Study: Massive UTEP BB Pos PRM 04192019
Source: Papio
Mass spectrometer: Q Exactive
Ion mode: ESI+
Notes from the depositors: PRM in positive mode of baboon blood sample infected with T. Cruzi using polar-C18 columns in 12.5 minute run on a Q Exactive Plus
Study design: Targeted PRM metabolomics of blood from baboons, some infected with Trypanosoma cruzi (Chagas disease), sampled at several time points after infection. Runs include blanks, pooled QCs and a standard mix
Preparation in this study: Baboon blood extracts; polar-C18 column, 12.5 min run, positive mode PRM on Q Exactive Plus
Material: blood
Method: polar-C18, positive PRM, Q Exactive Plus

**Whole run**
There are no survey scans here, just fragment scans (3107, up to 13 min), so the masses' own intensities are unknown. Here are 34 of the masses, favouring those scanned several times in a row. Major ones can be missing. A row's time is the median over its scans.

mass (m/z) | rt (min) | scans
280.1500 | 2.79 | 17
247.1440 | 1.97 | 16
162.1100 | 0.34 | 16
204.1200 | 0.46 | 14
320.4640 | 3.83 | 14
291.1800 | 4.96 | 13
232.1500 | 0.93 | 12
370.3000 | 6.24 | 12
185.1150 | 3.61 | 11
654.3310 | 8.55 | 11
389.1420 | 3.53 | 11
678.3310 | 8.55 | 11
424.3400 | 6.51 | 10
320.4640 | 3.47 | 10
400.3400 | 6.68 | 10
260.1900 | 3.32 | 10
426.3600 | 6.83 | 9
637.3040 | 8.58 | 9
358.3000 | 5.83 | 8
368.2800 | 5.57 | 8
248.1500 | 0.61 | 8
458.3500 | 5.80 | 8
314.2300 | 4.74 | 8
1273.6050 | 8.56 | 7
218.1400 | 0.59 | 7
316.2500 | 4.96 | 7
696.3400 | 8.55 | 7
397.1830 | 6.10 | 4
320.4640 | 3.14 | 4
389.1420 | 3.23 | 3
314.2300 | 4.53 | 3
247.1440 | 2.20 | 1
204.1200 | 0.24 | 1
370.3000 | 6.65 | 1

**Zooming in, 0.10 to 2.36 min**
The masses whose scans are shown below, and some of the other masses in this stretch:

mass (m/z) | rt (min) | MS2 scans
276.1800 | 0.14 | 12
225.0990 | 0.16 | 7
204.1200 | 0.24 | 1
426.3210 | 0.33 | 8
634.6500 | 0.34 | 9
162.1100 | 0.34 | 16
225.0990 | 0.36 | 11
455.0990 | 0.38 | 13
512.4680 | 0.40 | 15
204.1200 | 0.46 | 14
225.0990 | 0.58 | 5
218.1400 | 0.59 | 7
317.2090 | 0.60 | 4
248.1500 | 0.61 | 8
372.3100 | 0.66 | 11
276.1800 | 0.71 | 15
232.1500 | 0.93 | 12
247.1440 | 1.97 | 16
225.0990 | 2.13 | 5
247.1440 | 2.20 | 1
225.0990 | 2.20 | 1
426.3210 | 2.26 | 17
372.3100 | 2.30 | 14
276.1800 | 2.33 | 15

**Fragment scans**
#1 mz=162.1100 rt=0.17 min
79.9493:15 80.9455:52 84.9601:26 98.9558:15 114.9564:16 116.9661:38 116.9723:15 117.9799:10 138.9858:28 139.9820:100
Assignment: Reads as inorganic or metal-containing ion.

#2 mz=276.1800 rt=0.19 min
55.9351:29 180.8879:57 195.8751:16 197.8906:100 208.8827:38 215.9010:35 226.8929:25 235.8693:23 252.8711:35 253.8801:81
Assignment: Reads as inorganic or metal-containing ion.

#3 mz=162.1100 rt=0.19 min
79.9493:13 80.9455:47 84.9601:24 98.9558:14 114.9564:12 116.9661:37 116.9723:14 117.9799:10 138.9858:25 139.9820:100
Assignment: Reads as inorganic or metal-containing ion.

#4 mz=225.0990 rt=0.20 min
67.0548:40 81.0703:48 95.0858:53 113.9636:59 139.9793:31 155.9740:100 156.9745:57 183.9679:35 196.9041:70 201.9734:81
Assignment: Reads as inorganic or metal-containing ion. A better scan would help confirm this.

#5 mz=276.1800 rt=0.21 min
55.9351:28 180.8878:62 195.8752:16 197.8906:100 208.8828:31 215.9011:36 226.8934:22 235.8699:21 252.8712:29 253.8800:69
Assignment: Reads as inorganic or metal-containing ion.

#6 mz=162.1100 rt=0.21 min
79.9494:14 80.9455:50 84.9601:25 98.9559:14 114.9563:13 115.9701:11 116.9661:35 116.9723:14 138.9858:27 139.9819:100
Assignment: Reads as inorganic or metal-containing ion.

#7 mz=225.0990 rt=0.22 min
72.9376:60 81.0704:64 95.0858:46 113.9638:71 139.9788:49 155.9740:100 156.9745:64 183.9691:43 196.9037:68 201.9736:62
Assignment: Reads as inorganic or metal-containing ion. A better scan would help confirm this.

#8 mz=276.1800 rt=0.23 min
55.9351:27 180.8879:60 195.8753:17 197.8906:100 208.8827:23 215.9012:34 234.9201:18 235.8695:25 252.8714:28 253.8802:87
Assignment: Reads as inorganic or metal-containing ion.

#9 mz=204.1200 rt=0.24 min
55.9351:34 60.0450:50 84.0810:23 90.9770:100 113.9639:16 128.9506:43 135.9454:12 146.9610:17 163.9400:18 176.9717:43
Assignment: Reads as inorganic or metal-containing ion.

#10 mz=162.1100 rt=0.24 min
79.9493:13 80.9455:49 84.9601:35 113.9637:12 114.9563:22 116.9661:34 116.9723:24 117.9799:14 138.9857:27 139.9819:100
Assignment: Reads as inorganic or metal-containing ion.

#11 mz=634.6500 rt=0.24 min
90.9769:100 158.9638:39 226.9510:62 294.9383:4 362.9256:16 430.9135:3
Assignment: Reads as inorganic or metal-containing ion.

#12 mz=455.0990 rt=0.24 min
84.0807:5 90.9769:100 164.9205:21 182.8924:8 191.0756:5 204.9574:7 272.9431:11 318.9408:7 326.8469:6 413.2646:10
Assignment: Reads as inorganic or metal-containing ion.

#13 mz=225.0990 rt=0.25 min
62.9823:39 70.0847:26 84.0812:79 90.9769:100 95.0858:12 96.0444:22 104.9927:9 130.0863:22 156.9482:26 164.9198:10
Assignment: Reads as inorganic or metal-containing ion. A better scan would help confirm this.

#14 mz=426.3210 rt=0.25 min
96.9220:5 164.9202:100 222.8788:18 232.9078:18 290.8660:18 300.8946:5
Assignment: Best ion formula, uncertain: C24H44NO5+. Some main peaks are unassigned, so the spectrum may be mixed.

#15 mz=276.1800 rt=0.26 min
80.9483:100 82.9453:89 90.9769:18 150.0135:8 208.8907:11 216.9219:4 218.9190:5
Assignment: Reads as inorganic or metal-containing ion. A better scan would help confirm this.

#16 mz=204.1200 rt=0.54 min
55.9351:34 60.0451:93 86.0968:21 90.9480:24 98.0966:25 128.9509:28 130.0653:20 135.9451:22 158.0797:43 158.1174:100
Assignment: Reads as inorganic or metal-containing ion. A better scan would help confirm this.

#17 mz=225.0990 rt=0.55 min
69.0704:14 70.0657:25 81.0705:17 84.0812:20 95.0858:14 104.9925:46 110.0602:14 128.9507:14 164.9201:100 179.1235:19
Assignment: Reads as inorganic or metal-containing ion. A better scan would help confirm this.

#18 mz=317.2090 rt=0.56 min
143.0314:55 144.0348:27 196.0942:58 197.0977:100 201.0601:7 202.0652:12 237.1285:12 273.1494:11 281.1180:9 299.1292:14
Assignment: Best ion formula, uncertain: C15H29N2O5+. A better scan would help confirm this.

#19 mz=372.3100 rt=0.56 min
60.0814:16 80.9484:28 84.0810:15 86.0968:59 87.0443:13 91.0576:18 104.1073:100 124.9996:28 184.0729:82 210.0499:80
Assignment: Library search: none. No formula scored well. Fragments with one fitting formula: 104.1073 C5H14NO+, 87.0443 C4H7O2+, 86.0968 C5H12N+, 84.0810 C5H10N+, 60.0814 C3H10N+. Commonly read as 104.1073 (choline), though other structures fit.

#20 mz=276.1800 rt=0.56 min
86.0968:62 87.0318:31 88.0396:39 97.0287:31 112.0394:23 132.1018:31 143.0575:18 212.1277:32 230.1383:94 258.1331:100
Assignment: Reads as inorganic or metal-containing ion. A better scan would help confirm this.

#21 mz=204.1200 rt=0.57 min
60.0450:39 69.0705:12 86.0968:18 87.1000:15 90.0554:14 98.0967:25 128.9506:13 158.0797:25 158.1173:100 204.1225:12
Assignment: Reads as inorganic or metal-containing ion. A better scan would help confirm this.

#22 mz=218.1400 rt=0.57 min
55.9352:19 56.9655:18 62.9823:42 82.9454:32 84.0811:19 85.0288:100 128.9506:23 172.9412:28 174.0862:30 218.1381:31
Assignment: The ion is C10H20NO4+. A better scan would help confirm this.

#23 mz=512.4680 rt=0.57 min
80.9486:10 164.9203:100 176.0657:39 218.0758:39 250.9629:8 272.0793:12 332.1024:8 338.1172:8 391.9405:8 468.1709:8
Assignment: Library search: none. No formula scored well.

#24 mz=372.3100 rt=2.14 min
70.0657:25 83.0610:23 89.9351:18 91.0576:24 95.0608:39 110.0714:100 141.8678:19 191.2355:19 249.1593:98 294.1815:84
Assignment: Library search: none. No formula scored well. Fragments with one fitting formula: 95.0608 C5H7N2+, 83.0610 C4H7N2+, 70.0657 C4H8N+. Commonly read as 70.0657 (proline immonium), though other structures fit.

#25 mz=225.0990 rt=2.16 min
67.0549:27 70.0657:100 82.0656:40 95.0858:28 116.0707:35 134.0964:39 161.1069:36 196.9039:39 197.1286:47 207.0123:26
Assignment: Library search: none. No formula scored well. Fragments with one fitting formula: 116.0707 C5H10NO2+, 95.0858 C7H11+, 82.0656 C5H8N+, 70.0657 C4H8N+, 67.0549 C5H7+. Commonly read as 70.0657 (proline immonium), though other structures fit.

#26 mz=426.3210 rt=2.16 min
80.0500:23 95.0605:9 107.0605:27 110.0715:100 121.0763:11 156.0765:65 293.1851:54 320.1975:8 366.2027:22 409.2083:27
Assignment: Best ion formula, uncertain: C24H44NO5+.

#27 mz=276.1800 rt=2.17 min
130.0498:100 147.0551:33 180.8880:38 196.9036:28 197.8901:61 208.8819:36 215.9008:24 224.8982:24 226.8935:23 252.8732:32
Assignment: Reads as inorganic or metal-containing ion.

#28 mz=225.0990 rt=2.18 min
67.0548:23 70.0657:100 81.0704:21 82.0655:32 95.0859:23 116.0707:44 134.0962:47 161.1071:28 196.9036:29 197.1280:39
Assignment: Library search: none. No formula scored well. Fragments with one fitting formula: 116.0707 C5H10NO2+, 95.0859 C7H11+, 82.0655 C5H8N+, 81.0704 C6H9+, 70.0657 C4H8N+, 67.0548 C5H7+. Commonly read as 70.0657 (proline immonium), though other structures fit.

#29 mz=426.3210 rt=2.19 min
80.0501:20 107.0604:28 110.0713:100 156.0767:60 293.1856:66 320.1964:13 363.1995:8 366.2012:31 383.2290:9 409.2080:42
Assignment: Best ion formula, uncertain: C24H44NO5+.

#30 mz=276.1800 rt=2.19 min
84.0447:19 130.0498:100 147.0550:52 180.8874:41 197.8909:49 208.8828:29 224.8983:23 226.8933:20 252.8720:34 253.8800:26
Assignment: Reads as inorganic or metal-containing ion. A better scan would help confirm this.

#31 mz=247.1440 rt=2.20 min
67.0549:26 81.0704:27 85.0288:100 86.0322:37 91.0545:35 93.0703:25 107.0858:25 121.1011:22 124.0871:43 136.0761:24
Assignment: Best ion formula, uncertain: C14H19N2O2+.
Annotated peaks:
  67.0549 C5H7+
  81.0704 C6H9+
  85.0288 C4H5O2+
  91.0545 C7H7+
  93.0703 C7H9+
  107.0858 C8H11+
  121.1011 C9H13+
  136.0761 C8H10NO+

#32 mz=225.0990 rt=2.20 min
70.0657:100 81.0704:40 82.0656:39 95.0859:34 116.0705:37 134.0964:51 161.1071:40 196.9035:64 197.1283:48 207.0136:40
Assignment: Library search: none. No formula scored well. Fragments with one fitting formula: 116.0705 C5H10NO2+, 95.0859 C7H11+, 82.0656 C5H8N+, 81.0704 C6H9+, 70.0657 C4H8N+. Commonly read as 70.0657 (proline immonium), though other structures fit.

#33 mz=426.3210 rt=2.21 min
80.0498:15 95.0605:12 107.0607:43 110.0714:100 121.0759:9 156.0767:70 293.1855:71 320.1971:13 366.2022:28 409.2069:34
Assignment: Best ion formula, uncertain: C24H44NO5+.

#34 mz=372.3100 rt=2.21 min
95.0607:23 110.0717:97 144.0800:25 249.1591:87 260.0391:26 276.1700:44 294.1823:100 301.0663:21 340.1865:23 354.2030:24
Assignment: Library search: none. No formula scored well. Fragments with one fitting formula: 95.0607 C5H7N2+.

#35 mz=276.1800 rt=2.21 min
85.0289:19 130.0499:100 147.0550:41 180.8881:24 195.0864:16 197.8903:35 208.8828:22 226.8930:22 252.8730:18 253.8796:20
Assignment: Reads as inorganic or metal-containing ion. A better scan would help confirm this.

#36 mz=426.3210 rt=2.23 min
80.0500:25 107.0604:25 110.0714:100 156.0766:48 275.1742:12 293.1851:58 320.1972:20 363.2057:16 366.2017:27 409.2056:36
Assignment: Best ion formula, uncertain: C24H44NO5+.

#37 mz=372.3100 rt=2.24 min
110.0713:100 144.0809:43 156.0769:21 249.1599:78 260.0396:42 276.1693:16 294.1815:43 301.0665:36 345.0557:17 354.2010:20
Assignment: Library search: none. No formula scored well. Fragments with one fitting formula: 144.0809 C10H10N+.

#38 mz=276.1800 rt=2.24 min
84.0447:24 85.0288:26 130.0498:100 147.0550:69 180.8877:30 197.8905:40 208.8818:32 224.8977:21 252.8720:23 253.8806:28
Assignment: Reads as inorganic or metal-containing ion. A better scan would help confirm this.

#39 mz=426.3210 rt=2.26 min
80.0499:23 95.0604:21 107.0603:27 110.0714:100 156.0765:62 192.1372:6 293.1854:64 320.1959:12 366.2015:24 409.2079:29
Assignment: Best ion formula, uncertain: C24H44NO5+.

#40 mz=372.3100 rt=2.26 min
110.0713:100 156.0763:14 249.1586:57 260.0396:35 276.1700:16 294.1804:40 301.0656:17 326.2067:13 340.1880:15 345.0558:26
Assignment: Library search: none. No formula scored well.

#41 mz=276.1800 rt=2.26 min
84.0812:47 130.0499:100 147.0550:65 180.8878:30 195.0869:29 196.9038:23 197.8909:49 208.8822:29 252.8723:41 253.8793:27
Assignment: Reads as inorganic or metal-containing ion. A better scan would help confirm this.

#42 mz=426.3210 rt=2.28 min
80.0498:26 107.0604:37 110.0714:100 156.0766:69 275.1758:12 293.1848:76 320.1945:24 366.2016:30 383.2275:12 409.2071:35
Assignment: Best ion formula, uncertain: C24H44NO5+.

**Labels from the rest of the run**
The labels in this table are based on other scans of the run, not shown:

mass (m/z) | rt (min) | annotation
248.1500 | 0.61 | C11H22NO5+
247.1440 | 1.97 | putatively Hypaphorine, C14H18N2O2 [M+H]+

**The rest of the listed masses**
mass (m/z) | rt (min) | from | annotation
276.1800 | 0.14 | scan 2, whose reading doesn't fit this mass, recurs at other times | not assigned (perhaps background, or a peak's tail)
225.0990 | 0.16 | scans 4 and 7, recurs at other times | probably an inorganic or metal-containing ion (perhaps background, or a peak's tail)
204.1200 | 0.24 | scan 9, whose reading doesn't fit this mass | not assigned
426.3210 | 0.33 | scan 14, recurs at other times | tentatively C24H44NO5+ (the spectrum may be mixed) (perhaps background, or a peak's tail)
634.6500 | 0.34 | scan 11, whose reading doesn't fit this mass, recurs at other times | not assigned (perhaps background, or a peak's tail)
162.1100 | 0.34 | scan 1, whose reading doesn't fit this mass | not assigned
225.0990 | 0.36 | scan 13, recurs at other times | probably an inorganic or metal-containing ion (perhaps background, or a peak's tail)
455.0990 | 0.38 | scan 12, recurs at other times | probably an inorganic or metal-containing ion (perhaps background, or a peak's tail)
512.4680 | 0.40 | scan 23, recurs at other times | not assigned (perhaps background, or a peak's tail)
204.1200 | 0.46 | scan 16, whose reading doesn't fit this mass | not assigned
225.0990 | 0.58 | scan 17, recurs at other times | probably an inorganic or metal-containing ion (perhaps background, or a peak's tail)
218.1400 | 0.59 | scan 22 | probably C10H20NO4+
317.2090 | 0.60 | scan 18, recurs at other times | tentatively C15H29N2O5+ (perhaps background, or a peak's tail)
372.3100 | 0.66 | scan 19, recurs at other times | not assigned (perhaps background, or a peak's tail)
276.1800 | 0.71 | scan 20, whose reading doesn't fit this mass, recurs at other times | not assigned (perhaps background, or a peak's tail)
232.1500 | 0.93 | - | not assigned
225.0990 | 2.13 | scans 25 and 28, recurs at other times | not assigned (perhaps background, or a peak's tail)
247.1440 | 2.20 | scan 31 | tentatively C14H19N2O2+
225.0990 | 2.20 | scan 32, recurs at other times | not assigned (perhaps background, or a peak's tail)
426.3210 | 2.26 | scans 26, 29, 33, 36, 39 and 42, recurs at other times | tentatively C24H44NO5+ (perhaps background, or a peak's tail)
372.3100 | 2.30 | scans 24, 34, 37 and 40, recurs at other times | not assigned (perhaps background, or a peak's tail)
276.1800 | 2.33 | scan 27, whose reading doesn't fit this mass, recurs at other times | not assigned (perhaps background, or a peak's tail)